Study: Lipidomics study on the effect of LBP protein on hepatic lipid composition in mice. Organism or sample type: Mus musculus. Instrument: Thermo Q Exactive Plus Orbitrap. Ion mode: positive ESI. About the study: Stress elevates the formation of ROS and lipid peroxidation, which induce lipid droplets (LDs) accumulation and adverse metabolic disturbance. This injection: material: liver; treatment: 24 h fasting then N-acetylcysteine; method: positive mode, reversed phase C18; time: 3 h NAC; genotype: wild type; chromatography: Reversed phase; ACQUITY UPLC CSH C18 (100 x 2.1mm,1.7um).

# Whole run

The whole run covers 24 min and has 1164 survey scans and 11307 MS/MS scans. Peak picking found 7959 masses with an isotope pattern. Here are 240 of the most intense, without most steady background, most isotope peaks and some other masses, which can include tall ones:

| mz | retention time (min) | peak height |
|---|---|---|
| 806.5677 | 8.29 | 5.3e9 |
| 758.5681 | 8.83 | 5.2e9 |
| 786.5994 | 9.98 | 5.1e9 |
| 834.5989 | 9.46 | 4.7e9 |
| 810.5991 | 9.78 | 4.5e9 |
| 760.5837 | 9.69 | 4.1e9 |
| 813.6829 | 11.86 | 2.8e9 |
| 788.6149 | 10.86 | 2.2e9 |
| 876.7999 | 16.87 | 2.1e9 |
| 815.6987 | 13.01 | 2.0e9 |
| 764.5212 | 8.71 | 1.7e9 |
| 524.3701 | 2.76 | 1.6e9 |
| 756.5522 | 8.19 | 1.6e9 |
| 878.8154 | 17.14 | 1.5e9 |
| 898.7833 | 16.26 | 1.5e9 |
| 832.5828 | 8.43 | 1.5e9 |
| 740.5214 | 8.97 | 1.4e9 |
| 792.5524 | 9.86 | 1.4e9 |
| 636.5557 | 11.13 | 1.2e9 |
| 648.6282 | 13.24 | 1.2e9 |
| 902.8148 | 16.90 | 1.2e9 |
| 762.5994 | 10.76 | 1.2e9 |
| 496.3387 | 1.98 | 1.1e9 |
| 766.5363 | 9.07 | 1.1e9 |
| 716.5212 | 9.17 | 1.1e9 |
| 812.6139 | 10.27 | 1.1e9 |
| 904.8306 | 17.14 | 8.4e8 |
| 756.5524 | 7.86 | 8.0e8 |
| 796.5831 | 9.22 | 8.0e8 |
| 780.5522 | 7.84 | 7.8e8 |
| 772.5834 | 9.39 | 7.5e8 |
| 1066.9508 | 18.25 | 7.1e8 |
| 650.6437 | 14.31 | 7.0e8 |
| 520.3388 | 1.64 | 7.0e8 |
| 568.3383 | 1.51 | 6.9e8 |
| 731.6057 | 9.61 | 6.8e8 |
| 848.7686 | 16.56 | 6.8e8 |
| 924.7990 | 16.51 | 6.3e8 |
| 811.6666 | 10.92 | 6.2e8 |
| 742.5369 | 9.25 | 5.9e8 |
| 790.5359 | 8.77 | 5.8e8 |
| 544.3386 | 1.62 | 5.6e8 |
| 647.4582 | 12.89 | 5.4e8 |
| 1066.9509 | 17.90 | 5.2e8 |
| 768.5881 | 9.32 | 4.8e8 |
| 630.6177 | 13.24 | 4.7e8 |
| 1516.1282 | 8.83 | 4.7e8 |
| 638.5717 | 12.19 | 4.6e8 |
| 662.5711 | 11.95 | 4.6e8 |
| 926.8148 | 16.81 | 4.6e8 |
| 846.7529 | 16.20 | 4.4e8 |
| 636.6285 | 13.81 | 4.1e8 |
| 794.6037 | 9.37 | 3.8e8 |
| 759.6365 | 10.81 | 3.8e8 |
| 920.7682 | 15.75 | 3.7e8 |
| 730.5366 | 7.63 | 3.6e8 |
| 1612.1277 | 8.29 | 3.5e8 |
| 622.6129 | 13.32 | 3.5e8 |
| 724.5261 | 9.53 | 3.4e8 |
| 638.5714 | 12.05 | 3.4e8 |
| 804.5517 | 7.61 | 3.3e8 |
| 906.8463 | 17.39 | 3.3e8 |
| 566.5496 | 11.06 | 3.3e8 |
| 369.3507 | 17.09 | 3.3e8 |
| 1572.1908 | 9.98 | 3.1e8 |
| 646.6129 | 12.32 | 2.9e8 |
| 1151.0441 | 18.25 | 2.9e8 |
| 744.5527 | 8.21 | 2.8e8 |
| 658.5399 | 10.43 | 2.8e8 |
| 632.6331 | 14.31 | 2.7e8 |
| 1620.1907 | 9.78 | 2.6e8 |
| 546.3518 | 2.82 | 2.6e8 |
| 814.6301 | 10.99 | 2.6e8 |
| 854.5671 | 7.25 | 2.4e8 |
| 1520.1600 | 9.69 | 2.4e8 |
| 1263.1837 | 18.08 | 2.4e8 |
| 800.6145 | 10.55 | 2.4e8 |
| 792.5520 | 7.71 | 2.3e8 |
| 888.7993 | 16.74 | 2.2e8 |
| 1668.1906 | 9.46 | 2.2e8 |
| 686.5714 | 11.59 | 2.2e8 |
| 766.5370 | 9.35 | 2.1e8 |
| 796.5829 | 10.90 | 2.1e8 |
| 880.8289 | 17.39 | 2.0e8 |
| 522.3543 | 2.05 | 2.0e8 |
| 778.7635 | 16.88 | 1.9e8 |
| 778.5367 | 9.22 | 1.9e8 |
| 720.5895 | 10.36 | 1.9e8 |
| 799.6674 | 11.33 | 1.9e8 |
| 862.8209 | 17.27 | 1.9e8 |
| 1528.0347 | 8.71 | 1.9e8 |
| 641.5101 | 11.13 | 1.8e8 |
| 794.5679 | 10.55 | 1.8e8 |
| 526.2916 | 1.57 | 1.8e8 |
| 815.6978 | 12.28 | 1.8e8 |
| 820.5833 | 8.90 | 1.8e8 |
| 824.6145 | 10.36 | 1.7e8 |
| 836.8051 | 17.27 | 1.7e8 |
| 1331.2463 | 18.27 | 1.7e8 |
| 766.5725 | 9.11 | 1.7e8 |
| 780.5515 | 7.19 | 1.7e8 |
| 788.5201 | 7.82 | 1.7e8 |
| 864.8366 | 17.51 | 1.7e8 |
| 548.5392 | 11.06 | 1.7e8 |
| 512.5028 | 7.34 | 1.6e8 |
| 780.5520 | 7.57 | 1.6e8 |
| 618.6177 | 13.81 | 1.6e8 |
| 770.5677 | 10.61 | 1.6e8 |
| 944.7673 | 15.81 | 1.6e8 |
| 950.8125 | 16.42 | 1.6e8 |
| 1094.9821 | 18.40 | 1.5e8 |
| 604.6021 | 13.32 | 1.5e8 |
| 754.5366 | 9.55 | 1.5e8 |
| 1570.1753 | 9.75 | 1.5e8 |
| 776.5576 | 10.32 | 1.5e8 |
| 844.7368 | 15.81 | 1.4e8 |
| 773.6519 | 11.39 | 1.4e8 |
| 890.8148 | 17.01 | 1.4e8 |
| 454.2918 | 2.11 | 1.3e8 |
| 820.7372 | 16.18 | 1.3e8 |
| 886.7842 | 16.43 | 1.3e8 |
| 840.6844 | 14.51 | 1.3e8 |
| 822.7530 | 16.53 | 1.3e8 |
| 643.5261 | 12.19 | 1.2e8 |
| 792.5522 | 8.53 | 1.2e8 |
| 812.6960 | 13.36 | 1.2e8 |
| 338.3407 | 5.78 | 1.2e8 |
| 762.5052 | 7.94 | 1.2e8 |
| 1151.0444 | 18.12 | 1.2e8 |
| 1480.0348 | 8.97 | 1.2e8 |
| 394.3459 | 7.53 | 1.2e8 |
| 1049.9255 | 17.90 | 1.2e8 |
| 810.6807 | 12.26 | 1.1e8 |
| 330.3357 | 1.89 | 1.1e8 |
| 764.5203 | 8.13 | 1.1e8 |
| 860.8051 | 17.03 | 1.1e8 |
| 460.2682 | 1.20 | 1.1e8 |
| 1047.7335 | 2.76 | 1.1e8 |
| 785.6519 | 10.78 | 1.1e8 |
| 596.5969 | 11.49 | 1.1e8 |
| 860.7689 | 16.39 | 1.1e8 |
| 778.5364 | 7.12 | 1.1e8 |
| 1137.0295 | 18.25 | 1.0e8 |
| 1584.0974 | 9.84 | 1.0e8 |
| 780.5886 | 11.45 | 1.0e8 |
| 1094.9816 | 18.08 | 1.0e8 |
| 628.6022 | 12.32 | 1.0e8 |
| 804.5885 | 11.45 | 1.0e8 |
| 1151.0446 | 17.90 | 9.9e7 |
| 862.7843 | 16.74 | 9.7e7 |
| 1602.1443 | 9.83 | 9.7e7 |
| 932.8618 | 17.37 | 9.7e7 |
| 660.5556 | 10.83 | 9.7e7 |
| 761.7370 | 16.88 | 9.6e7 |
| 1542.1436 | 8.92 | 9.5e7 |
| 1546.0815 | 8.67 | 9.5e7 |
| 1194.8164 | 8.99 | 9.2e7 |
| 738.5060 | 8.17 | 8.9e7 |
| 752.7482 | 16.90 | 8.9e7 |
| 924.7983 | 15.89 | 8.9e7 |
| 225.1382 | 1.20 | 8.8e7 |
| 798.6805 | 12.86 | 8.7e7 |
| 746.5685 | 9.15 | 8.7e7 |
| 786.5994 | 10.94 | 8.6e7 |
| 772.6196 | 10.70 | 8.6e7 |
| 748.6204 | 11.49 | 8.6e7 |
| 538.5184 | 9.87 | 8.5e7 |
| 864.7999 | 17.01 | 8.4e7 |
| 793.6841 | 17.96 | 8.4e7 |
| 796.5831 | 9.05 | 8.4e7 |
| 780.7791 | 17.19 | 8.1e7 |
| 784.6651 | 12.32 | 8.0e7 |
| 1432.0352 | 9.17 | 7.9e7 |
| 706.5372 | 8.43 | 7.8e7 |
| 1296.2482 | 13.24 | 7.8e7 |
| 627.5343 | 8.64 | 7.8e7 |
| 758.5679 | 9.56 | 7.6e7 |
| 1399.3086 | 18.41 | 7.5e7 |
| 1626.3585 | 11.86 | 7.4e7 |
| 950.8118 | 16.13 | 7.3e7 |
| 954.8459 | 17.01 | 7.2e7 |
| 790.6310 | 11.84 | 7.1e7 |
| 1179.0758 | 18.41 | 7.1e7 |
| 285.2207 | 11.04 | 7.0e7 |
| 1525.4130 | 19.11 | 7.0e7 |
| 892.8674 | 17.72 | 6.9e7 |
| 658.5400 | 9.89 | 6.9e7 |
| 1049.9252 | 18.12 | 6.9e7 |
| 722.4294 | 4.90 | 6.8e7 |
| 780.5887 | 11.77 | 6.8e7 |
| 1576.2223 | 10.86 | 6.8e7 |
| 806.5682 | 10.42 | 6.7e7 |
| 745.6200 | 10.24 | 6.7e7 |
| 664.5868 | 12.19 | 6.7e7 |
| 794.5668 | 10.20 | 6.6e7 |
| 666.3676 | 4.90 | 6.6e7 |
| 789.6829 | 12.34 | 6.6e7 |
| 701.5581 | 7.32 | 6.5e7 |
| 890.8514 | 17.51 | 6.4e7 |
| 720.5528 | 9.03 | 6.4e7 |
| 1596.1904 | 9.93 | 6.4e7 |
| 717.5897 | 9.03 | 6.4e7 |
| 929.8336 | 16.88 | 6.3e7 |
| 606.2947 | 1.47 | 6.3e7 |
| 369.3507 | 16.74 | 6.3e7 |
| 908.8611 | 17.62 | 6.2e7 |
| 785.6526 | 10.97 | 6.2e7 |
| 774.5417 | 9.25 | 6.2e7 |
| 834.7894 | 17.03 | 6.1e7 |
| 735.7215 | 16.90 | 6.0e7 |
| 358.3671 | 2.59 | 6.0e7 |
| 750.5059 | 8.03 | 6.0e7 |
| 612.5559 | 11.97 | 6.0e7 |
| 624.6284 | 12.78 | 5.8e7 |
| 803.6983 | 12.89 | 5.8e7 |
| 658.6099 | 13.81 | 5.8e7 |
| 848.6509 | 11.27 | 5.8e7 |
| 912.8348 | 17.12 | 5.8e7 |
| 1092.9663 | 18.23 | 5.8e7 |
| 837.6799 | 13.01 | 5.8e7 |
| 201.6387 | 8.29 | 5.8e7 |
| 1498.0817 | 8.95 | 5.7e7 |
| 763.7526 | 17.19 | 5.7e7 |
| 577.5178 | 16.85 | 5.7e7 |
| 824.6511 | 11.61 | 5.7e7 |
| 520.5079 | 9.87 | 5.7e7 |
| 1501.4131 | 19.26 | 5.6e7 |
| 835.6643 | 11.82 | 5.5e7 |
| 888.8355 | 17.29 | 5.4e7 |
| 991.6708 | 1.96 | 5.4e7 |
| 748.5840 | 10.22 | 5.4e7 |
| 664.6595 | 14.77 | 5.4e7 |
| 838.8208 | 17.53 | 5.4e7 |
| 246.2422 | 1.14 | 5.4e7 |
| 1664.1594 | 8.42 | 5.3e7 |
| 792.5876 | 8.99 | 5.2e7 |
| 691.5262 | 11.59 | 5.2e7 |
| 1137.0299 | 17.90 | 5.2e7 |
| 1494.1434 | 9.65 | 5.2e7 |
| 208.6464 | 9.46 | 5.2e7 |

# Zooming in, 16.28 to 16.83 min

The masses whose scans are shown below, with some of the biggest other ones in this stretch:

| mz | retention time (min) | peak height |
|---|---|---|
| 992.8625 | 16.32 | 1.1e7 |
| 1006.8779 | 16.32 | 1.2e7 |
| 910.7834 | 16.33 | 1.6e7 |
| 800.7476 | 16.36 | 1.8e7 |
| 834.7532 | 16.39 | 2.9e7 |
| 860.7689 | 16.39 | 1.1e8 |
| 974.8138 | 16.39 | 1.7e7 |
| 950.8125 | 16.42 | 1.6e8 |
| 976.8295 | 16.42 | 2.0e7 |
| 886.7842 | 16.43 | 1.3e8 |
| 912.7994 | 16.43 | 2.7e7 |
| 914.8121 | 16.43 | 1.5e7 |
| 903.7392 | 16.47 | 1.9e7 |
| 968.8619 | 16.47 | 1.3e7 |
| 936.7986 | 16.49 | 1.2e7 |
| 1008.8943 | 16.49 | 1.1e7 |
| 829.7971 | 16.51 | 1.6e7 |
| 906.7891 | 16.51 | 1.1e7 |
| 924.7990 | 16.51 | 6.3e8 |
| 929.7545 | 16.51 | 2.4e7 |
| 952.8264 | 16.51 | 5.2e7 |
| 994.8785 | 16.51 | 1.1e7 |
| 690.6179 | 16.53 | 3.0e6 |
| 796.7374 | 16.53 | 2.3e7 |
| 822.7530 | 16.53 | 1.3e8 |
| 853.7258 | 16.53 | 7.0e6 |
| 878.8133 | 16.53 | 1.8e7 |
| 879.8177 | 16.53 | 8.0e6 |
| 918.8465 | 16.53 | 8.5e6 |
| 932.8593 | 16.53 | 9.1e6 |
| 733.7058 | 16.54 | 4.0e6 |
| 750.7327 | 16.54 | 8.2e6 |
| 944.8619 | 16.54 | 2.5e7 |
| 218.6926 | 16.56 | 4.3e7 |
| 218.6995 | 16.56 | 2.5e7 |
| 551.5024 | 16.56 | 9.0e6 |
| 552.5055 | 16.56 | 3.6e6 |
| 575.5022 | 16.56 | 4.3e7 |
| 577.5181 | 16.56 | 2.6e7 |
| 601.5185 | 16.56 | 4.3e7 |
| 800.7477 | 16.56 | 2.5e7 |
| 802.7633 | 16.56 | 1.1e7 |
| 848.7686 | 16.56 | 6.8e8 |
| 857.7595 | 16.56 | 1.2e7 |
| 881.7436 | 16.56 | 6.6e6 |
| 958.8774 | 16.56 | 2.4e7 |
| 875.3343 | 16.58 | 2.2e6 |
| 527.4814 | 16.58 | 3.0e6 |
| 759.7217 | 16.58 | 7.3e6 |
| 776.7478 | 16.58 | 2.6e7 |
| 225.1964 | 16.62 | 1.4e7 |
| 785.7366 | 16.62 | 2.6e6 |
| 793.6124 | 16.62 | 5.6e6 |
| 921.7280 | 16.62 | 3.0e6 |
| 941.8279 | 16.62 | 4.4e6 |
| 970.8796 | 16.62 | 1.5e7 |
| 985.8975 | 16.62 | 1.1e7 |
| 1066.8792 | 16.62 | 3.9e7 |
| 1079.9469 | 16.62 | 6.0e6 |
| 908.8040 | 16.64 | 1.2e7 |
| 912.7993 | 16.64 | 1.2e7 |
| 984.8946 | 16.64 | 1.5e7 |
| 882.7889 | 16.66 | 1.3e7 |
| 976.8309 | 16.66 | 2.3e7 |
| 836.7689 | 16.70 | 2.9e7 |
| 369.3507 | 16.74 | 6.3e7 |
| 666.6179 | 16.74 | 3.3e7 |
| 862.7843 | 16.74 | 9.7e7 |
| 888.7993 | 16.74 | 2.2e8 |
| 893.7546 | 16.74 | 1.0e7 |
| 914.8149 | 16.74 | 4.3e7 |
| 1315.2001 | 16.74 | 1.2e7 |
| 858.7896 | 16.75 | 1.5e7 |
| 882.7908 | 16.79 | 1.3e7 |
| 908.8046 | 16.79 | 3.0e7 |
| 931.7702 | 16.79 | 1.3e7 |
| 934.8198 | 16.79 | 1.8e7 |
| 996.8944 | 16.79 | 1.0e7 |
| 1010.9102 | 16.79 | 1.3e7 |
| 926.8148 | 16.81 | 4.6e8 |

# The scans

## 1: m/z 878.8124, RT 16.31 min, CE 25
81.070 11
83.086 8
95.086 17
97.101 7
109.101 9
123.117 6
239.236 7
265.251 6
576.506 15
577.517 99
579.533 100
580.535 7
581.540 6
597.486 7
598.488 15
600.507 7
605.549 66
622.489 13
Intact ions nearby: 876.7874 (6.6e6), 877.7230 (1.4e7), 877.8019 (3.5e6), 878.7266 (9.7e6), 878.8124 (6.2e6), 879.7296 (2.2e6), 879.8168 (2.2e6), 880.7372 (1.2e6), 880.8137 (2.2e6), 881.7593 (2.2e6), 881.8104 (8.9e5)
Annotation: Ion C55H108NO6+, likely [M+NH4]+ of C55H104O6; structure open. (p = 0.96). Likely class: Glycerolipids.
Peaks:
- 81.070 C6H9+
- 83.086 C6H11+
- 95.086 C7H11+
- 97.101 C7H13+
- 109.101 C8H13+
- 123.117 C9H15+
- 579.533 C37H71O4+
- 605.549 C39H73O4+

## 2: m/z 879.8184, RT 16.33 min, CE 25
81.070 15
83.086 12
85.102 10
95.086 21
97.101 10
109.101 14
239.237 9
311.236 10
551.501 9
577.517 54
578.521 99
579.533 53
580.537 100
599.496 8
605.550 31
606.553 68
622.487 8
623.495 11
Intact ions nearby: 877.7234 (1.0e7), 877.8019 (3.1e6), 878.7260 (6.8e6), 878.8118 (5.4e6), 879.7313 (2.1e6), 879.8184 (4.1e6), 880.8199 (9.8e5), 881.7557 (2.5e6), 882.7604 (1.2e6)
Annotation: Tentative composition C55H108NO6+. What was isolated is the M+1 isotope of that ion.

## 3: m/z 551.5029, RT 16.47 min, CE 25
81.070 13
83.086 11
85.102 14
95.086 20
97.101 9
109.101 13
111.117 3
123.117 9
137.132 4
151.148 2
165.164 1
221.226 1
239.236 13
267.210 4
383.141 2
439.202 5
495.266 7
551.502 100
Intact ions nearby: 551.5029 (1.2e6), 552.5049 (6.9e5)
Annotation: Tentative composition C35H67O4+.
Peaks:
- 81.070 C6H9+
- 83.086 C6H11+
- 85.102 C6H13+
- 95.086 C7H11+
- 97.101 C7H13+
- 109.101 C8H13+
- 111.117 C8H15+
- 123.117 C9H15+
- 137.132 C10H17+
- 151.148 C11H19+
- 165.164 C12H21+
- 221.226 C16H29+
- 239.236 C16H31O+
- 267.210 C20H27+
- 551.502 C35H67O4+ precursor

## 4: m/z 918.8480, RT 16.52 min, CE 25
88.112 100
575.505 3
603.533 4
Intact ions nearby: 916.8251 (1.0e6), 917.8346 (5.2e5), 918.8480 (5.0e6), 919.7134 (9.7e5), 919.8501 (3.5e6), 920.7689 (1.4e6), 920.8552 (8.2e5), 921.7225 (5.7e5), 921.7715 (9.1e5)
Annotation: Tentative composition C58H112NO6+. (p = 0.75)

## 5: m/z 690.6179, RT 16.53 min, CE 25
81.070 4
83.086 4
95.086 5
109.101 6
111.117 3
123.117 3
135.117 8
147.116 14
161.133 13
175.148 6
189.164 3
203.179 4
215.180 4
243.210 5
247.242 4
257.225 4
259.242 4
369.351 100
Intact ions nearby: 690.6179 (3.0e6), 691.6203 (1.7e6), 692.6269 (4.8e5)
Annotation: cholesteryl ester; CE 20:4; C47H76O2; [M+NH4]+.
Peaks:
- 81.070 C6H9+
- 95.086 C7H11+
- 109.101 C8H13+
- 135.117 C10H15+
- 147.116 C11H15+
- 161.133 C12H17+
- 175.148 C13H19+
- 243.210 C18H27+
- 247.242 C18H31+
- 369.351 C27H45+

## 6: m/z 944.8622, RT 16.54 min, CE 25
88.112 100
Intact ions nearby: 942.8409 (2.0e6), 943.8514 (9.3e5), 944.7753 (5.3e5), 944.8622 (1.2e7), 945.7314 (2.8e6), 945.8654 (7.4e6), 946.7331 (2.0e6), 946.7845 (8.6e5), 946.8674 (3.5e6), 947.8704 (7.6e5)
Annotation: Tentative composition C60H114NO6+. (p = 0.82)

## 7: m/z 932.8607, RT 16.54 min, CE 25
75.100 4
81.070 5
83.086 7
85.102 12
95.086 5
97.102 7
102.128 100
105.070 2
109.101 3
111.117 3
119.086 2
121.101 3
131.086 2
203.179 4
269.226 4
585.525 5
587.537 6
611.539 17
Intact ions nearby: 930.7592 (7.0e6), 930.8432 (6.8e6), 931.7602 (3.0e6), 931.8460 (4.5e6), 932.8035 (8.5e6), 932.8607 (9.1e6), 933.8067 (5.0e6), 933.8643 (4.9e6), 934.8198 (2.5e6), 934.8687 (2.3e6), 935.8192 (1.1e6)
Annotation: Tentative composition C59H114NO6+. (p = 0.76).
Peaks:
- 81.070 C6H9+
- 83.086 C6H11+
- 85.102 C6H13+
- 95.086 C7H11+
- 97.102 C7H13+
- 203.179 C15H23+

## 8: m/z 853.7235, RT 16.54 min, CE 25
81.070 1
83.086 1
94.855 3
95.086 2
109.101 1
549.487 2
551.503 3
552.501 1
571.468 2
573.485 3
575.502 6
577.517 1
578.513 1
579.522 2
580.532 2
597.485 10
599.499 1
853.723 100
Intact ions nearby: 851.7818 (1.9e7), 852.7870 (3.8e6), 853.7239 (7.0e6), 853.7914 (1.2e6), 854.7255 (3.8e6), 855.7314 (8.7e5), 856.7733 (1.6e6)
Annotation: Ion C53H98NaO6+, likely [M+Na]+ of C53H98O6; structure open. (p = 0.91). Likely class: Glycerolipids.
Peaks:
- 81.070 C6H9+
- 83.086 C6H11+
- 95.086 C7H11+
- 109.101 C8H13+
- 571.468 C35H64NaO4+
- 573.485 C35H66NaO4+
- 577.517 C35H70NaO4+
- 597.485 C37H66NaO4+
- 853.723 C53H98NaO6+ precursor

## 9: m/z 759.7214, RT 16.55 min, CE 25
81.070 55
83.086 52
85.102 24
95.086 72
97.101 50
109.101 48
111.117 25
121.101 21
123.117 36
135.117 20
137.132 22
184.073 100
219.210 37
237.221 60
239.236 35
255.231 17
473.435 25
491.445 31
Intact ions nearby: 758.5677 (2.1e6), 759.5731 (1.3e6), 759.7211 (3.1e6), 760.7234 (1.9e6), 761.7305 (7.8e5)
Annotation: Low-mass fragments fit 137.132 C10H17+, 135.117 C10H15+, 123.117 C9H15+, 121.101 C9H13+, 111.117 C8H15+, 109.101 C8H13+, 97.101 C7H13+, 95.086 C7H11+, 85.102 C6H13+, 83.086 C6H11+, 81.070 C6H9+.

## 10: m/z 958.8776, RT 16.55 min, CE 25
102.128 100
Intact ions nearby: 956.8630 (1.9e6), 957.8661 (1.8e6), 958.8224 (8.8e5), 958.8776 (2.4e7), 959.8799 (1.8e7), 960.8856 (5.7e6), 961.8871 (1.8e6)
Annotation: Tentative composition C61H116NO6+. (p = 0.83)

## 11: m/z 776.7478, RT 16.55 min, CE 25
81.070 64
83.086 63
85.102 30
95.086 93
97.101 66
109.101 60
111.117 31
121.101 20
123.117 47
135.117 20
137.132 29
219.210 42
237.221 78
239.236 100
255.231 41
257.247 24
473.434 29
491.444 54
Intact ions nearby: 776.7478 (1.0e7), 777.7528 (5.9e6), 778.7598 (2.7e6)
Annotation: Ion C50H98NO4+, likely [M+NH4]+ of C50H94O4; structure open. (p = 0.71).
Peaks:
- 81.070 C6H9+
- 83.086 C6H11+
- 85.102 C6H13+
- 95.086 C7H11+
- 97.101 C7H13+
- 109.101 C8H13+
- 111.117 C8H15+
- 121.101 C9H13+
- 123.117 C9H15+
- 135.117 C10H15+
- 137.132 C10H17+
- 219.210 C16H27+
- 237.221 C16H29O+
- 239.236 C16H31O+
- 255.231 C16H31O2+
- 257.247 C16H33O2+
- 491.444 C32H59O3+

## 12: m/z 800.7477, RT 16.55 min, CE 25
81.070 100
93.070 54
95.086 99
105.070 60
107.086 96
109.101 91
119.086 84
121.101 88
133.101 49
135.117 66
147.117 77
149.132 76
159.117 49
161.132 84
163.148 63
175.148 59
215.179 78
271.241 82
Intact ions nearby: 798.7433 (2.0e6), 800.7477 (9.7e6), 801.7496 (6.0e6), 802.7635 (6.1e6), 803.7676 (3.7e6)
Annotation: Low-mass fragments fit 163.148 C12H19+, 161.132 C12H17+, 159.117 C12H15+, 149.132 C11H17+, 147.117 C11H15+, 135.117 C10H15+, 133.101 C10H13+, 121.101 C9H13+, 119.086 C9H11+, 109.101 C8H13+, 107.086 C8H11+, 105.070 C8H9+, 95.086 C7H11+, 93.070 C7H9+, 81.070 C6H9+.

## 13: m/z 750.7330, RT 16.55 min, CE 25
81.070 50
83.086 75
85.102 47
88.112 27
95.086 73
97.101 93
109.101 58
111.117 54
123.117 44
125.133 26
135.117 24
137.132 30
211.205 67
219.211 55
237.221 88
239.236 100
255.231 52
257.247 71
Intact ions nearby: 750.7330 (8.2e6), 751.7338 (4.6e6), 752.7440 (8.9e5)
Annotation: Precursor ion composition C48H96NO4+; no structure assigned.
Peaks:
- 81.070 C6H9+
- 83.086 C6H11+
- 85.102 C6H13+
- 95.086 C7H11+
- 97.101 C7H13+
- 109.101 C8H13+
- 111.117 C8H15+
- 123.117 C9H15+
- 125.133 C9H17+
- 135.117 C10H15+
- 137.132 C10H17+
- 211.205 C14H27O+
- 219.211 C16H27+
- 237.221 C16H29O+
- 239.236 C16H31O+
- 255.231 C16H31O2+
- 257.247 C16H33O2+

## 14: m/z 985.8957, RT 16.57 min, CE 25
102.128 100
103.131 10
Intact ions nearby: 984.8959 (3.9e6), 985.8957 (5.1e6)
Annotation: Tentative composition C63H118NO6+. What was isolated is the M+1 isotope of that ion. (p = 0.84)

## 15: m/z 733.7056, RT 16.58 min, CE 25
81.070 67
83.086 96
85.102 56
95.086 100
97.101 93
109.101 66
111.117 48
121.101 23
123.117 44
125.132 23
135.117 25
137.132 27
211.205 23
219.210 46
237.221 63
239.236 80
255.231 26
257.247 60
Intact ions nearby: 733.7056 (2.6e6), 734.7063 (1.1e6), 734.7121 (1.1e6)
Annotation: Tentative composition C48H93O4+. (p = 0.62). Likely class: Glycerolipids.
Peaks:
- 81.070 C6H9+
- 83.086 C6H11+
- 85.102 C6H13+
- 95.086 C7H11+
- 97.101 C7H13+
- 109.101 C8H13+
- 111.117 C8H15+
- 121.101 C9H13+
- 123.117 C9H15+
- 125.132 C9H17+
- 135.117 C10H15+
- 137.132 C10H17+
- 219.210 C16H27+
- 237.221 C16H29O+
- 239.236 C16H31O+

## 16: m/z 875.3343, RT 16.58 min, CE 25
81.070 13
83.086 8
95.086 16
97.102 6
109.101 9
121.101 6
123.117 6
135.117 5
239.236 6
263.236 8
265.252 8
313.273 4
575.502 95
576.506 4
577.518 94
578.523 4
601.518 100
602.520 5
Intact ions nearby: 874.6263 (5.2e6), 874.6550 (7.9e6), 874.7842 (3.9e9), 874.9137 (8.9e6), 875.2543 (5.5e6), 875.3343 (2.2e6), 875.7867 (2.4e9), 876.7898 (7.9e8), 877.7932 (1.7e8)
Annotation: Low-mass fragments fit 123.117 C9H15+, 121.101 C9H13+, 109.101 C8H13+, 97.102 C7H13+, 95.086 C7H11+, 83.086 C6H11+, 81.070 C6H9+. The spectrum may be mixed.

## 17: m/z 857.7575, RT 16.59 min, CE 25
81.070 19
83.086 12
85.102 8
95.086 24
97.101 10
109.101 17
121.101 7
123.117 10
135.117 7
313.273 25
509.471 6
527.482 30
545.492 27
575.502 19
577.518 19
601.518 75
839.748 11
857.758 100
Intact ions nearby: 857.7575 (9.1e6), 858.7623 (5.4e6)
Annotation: Ion C55H101O6+, likely [M+H]+ of C55H100O6; structure open. (p = 0.78).
Peaks:
- 81.070 C6H9+
- 83.086 C6H11+
- 85.102 C6H13+
- 95.086 C7H11+
- 97.101 C7H13+
- 109.101 C8H13+
- 121.101 C9H13+
- 123.117 C9H15+
- 135.117 C10H15+
- 313.273 C19H37O3+
- 509.471 C36H61O+
- 527.482 C36H63O2+
- 545.492 C36H65O3+
- 575.502 C37H67O4+
- 577.518 C37H69O4+
- 601.518 C39H69O4+
- 839.748 C55H99O5+
- 857.758 C55H101O6+ precursor

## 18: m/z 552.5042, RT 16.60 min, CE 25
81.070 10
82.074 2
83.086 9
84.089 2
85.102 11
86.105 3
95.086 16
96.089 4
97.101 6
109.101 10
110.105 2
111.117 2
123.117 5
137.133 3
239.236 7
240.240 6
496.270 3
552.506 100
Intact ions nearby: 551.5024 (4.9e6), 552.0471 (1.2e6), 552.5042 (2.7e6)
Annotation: Tentative composition C35H67O4+.

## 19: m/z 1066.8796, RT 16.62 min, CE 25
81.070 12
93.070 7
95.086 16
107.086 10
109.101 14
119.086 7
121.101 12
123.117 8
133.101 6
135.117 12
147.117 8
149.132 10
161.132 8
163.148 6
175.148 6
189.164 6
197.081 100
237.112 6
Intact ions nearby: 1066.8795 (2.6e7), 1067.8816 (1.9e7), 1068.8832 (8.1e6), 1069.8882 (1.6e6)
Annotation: Low-mass fragments fit 163.148 C12H19+, 161.132 C12H17+, 149.132 C11H17+, 147.117 C11H15+, 135.117 C10H15+, 133.101 C10H13+, 123.117 C9H15+, 121.101 C9H13+, 119.086 C9H11+, 109.101 C8H13+, 107.086 C8H11+, 95.086 C7H11+, 93.070 C7H9+, 81.070 C6H9+.

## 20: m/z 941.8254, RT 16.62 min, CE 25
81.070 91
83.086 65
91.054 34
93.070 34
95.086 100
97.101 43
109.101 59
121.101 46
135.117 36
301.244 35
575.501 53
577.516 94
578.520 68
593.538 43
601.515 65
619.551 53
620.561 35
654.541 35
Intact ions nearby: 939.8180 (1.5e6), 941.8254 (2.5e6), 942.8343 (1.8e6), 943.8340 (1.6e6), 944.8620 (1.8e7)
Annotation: Ion formula C59H109N2O6+; adduct and structure open. Another ion of the same compound would help confirm this. (p = 0.97).
Peaks:
- 81.070 C6H9+
- 83.086 C6H11+
- 91.054 C7H7+
- 93.070 C7H9+
- 95.086 C7H11+
- 97.101 C7H13+
- 109.101 C8H13+
- 121.101 C9H13+
- 135.117 C10H15+
- 575.501 C32H67N2O6+
- 577.516 C32H69N2O6+
- 578.520 C39H66N2O+•
- 601.515 C34H69N2O6+
- 620.561 C39H74NO4+

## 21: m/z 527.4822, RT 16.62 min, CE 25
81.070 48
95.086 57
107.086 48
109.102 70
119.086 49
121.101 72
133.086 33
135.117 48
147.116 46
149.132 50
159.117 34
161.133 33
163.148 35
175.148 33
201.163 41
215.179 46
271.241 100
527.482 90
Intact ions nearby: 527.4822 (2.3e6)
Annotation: Elutes with scan 17, which has this ion among its fragments, so it may be a piece broken off in the ion source. Going by this scan only: Formula only (level 4): ion C36H63O2+; adduct uncertain.
Peaks:
- 81.070 C6H9+
- 95.086 C7H11+
- 107.086 C8H11+
- 109.102 C8H13+
- 119.086 C9H11+
- 121.101 C9H13+
- 135.117 C10H15+
- 147.116 C11H15+
- 149.132 C11H17+
- 159.117 C12H15+
- 161.133 C12H17+
- 163.148 C12H19+
- 175.148 C13H19+
- 201.163 C15H21+
- 215.179 C16H23+
- 271.241 C20H31+
- 527.482 C36H63O2+ precursor

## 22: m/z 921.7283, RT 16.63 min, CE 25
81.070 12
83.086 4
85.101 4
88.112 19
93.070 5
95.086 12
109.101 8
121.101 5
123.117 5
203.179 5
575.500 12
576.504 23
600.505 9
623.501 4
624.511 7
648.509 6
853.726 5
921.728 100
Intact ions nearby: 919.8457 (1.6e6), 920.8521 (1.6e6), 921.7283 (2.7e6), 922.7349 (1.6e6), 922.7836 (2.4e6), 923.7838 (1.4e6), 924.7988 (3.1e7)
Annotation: Ion formula C55H103KNaO6+; adduct and structure open. Another ion of the same compound would help confirm this. (p = 0.94).
Peaks:
- 81.070 C6H9+
- 83.086 C6H11+
- 85.101 C6H13+
- 93.070 C7H9+
- 95.086 C7H11+
- 109.101 C8H13+
- 121.101 C9H13+
- 123.117 C9H15+
- 575.500 C35H68NaO4+
- 853.726 C53H98NaO6+
- 921.728 C55H103KNaO6+ precursor

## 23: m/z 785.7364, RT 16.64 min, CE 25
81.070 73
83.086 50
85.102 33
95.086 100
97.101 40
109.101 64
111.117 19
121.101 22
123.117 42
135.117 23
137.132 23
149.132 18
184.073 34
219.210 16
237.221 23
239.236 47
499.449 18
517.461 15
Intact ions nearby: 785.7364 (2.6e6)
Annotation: Low-mass fragments fit 149.132 C11H17+, 137.132 C10H17+, 135.117 C10H15+, 123.117 C9H15+, 121.101 C9H13+, 111.117 C8H15+, 109.101 C8H13+, 97.101 C7H13+, 95.086 C7H11+, 85.102 C6H13+, 83.086 C6H11+, 81.070 C6H9+.

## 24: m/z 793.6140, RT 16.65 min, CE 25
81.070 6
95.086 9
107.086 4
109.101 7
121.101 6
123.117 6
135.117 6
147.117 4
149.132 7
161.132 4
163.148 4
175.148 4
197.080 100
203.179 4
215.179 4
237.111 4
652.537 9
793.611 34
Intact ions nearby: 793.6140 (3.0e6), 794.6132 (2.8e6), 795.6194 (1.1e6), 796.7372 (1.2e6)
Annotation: Low-mass fragments fit 149.132 C11H17+, 135.117 C10H15+, 123.117 C9H15+, 121.101 C9H13+, 109.101 C8H13+, 95.086 C7H11+, 81.070 C6H9+.

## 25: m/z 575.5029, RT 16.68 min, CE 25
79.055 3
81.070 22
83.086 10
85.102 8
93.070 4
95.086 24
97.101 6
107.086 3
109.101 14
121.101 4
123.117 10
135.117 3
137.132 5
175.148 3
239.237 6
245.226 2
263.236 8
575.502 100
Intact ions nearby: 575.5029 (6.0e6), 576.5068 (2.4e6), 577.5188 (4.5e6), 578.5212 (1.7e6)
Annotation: Tentative composition C37H67O4+. The call may need more than this one scan. (p = 0.66).
Peaks:
- 79.055 C6H7+
- 81.070 C6H9+
- 83.086 C6H11+
- 85.102 C6H13+
- 93.070 C7H9+
- 95.086 C7H11+
- 97.101 C7H13+
- 107.086 C8H11+
- 109.101 C8H13+
- 121.101 C9H13+
- 123.117 C9H15+
- 135.117 C10H15+
- 137.132 C10H17+
- 175.148 C13H19+
- 239.237 C16H31O+
- 245.226 C18H29+
- 263.236 C18H31O+
- 575.502 C37H67O4+ precursor

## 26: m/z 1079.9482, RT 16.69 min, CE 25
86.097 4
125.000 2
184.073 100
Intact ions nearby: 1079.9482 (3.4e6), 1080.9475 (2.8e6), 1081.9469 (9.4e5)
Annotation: Tentative composition C65H128N2O7P+. (p = 0.71).
Peaks:
- 86.097 C5H12N+
- 184.073 C5H15NO4P+

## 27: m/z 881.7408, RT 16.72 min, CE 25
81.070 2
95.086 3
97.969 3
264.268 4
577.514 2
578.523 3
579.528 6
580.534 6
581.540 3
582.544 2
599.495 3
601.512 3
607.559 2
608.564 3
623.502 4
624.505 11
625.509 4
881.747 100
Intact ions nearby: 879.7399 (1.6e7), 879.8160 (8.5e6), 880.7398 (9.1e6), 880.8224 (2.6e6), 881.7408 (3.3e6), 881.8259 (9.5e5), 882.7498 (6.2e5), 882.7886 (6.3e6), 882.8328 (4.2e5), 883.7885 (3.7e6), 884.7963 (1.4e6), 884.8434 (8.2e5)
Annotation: Low-mass fragments fit 95.086 C7H11+, 81.070 C6H9+.

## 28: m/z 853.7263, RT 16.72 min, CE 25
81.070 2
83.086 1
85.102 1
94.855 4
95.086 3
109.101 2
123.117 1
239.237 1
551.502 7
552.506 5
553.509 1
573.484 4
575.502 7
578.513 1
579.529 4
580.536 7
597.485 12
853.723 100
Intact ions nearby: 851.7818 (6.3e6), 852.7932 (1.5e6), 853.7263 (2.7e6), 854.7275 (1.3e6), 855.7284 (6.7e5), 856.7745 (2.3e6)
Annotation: Tentative composition C53H98NaO6+.
Peaks:
- 81.070 C6H9+
- 83.086 C6H11+
- 85.102 C6H13+
- 95.086 C7H11+
- 109.101 C8H13+
- 123.117 C9H15+
- 239.237 C16H31O+
- 573.484 C35H66NaO4+
- 597.485 C37H66NaO4+
- 853.723 C53H98NaO6+ precursor

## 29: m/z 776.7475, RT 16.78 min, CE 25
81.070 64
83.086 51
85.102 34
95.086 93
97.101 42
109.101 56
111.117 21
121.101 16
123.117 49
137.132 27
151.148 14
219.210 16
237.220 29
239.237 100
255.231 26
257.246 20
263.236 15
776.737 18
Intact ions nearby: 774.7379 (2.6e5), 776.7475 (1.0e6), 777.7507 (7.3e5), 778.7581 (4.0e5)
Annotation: Ion C50H98NO4+, likely [M+NH4]+ of C50H94O4; structure open. (p = 0.71).
Peaks:
- 81.070 C6H9+
- 83.086 C6H11+
- 85.102 C6H13+
- 95.086 C7H11+
- 97.101 C7H13+
- 109.101 C8H13+
- 111.117 C8H15+
- 121.101 C9H13+
- 123.117 C9H15+
- 137.132 C10H17+
- 151.148 C11H19+
- 239.237 C16H31O+

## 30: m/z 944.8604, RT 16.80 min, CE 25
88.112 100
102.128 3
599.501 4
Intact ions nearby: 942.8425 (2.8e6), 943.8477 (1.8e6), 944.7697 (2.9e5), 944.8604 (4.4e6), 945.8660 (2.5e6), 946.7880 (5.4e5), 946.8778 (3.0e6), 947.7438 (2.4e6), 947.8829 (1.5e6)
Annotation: Tentative composition C60H114NO6+. (p = 0.82)

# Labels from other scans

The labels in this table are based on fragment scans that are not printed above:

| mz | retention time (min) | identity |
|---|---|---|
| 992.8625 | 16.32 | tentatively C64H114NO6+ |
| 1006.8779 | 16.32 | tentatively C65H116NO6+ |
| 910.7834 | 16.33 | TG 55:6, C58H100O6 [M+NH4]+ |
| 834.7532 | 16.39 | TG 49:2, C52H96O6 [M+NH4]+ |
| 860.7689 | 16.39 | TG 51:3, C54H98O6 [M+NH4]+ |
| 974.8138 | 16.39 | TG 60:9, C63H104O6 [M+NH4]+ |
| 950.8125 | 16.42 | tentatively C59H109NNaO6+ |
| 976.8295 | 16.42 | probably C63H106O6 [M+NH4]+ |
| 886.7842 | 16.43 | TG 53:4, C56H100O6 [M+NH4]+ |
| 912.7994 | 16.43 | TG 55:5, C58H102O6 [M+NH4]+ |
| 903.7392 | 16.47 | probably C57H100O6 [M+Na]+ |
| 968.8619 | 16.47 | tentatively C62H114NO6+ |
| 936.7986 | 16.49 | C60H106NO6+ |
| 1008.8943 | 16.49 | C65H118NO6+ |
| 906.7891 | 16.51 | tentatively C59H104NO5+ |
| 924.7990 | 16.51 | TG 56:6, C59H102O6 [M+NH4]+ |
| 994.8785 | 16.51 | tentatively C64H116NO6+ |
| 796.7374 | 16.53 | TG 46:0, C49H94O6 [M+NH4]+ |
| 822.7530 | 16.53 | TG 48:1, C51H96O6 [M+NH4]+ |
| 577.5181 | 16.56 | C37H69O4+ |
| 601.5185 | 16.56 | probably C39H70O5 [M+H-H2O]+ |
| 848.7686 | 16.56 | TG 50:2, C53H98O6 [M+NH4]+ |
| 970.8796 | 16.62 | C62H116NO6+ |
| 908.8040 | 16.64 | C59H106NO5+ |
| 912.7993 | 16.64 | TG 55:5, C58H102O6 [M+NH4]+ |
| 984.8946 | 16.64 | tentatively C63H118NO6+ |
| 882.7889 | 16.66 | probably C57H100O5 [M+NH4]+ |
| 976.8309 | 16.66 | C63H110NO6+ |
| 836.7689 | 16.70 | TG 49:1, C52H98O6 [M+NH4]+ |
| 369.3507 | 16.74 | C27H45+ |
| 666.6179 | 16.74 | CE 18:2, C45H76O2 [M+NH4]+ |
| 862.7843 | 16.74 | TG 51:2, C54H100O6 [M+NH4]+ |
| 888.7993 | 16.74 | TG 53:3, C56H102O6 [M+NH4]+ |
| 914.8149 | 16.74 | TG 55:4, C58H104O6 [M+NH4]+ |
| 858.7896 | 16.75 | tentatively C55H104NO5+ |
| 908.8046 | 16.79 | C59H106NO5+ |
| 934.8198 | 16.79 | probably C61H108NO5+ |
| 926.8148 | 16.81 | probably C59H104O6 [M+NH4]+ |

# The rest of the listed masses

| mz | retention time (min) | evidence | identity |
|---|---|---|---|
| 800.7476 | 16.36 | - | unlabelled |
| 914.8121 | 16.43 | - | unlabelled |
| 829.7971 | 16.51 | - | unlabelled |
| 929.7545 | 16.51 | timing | probably [M+Na]+ of the molecule that gives 924.7990 (TG 56:6) |
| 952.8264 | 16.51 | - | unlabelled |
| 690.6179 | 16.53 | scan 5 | CE 20:4, C47H76O2 [M+NH4]+ |
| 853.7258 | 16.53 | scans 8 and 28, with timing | probably [M+Na]+ of the molecule that gives 848.7686 (TG 50:2) |
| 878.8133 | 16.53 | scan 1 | probably C55H104O6 [M+NH4]+ |
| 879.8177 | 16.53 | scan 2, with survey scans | probably an isotope peak of 878.8133 |
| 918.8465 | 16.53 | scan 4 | tentatively C58H112NO6+ |
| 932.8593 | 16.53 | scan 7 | tentatively C59H114NO6+ |
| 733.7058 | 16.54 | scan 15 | tentatively C48H93O4+ |
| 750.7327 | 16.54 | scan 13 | C48H96NO4+ |
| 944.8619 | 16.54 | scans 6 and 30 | tentatively C60H114NO6+ |
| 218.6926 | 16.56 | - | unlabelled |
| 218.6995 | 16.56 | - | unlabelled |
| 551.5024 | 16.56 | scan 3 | tentatively C35H67O4+ |
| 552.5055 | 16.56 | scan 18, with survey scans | probably an isotope peak of 551.5024 |
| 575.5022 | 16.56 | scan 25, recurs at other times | tentatively C37H67O4+ (perhaps background, or a peak's tail) |
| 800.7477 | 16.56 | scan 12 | unlabelled |
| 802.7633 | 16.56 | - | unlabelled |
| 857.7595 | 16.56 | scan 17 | probably C55H100O6 [M+H]+ |
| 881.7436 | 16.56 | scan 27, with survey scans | probably an isotope peak of 879.7394 |
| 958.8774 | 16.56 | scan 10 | tentatively C61H116NO6+ |
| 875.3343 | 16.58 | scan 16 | unlabelled |
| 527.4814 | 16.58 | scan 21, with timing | C36H63O2+, probably an in-source fragment of the molecule that gives 857.7595 (C55H100O6) |
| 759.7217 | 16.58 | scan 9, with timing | probably [M+H]+ of the molecule that gives 776.7478 (C50H94O4) |
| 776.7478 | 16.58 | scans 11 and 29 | probably C50H94O4 [M+NH4]+ |
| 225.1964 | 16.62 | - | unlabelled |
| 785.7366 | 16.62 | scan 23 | unlabelled |
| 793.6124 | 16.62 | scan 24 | unlabelled |
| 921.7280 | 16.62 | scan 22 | probably C55H103KNaO6+ |
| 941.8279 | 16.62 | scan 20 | probably C59H109N2O6+ |
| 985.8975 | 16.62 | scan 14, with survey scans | probably an isotope peak of 984.8946 |
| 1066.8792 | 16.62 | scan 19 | unlabelled |
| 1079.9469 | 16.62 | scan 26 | tentatively C65H128N2O7P+ |
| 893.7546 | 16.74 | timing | probably [M+Na]+ of the molecule that gives 888.7993 (TG 53:3) |
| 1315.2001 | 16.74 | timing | probably [2M+NH4]+ of the molecule that gives 666.6179 (CE 18:2) |
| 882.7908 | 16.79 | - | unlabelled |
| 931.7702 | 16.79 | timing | probably [M+Na]+ of the molecule that gives 926.8148 (C59H104O6) |
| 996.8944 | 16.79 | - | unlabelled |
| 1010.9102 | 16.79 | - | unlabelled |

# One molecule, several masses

- At 16.51 min, 2 masses probably come from one molecule, TG 56:6 (C59H102O6): 924.7990 [M+NH4]+ and 929.7545 [M+Na]+.
- At 16.56 min, 2 masses probably come from one molecule, TG 50:2 (C53H98O6): 848.7686 [M+NH4]+ and 853.7258 [M+Na]+.
- At 16.56 min, 2 masses probably come from one molecule, C55H100O6: 857.7595 [M+H]+ and 527.4814 fragment.
- At 16.58 min, 2 masses probably come from one molecule, C50H94O4: 776.7478 [M+NH4]+ and 759.7217 [M+H]+.
- At 16.74 min, 2 masses probably come from one molecule, TG 53:3 (C56H102O6): 888.7993 [M+NH4]+ and 893.7546 [M+Na]+.
- At 16.74 min, 2 masses probably come from one molecule, CE 18:2 (C45H76O2): 666.6179 [M+NH4]+ and 1315.2001 [2M+NH4]+.
- At 16.81 min, 2 masses probably come from one molecule, C59H104O6: 926.8148 [M+NH4]+ and 931.7702 [M+Na]+.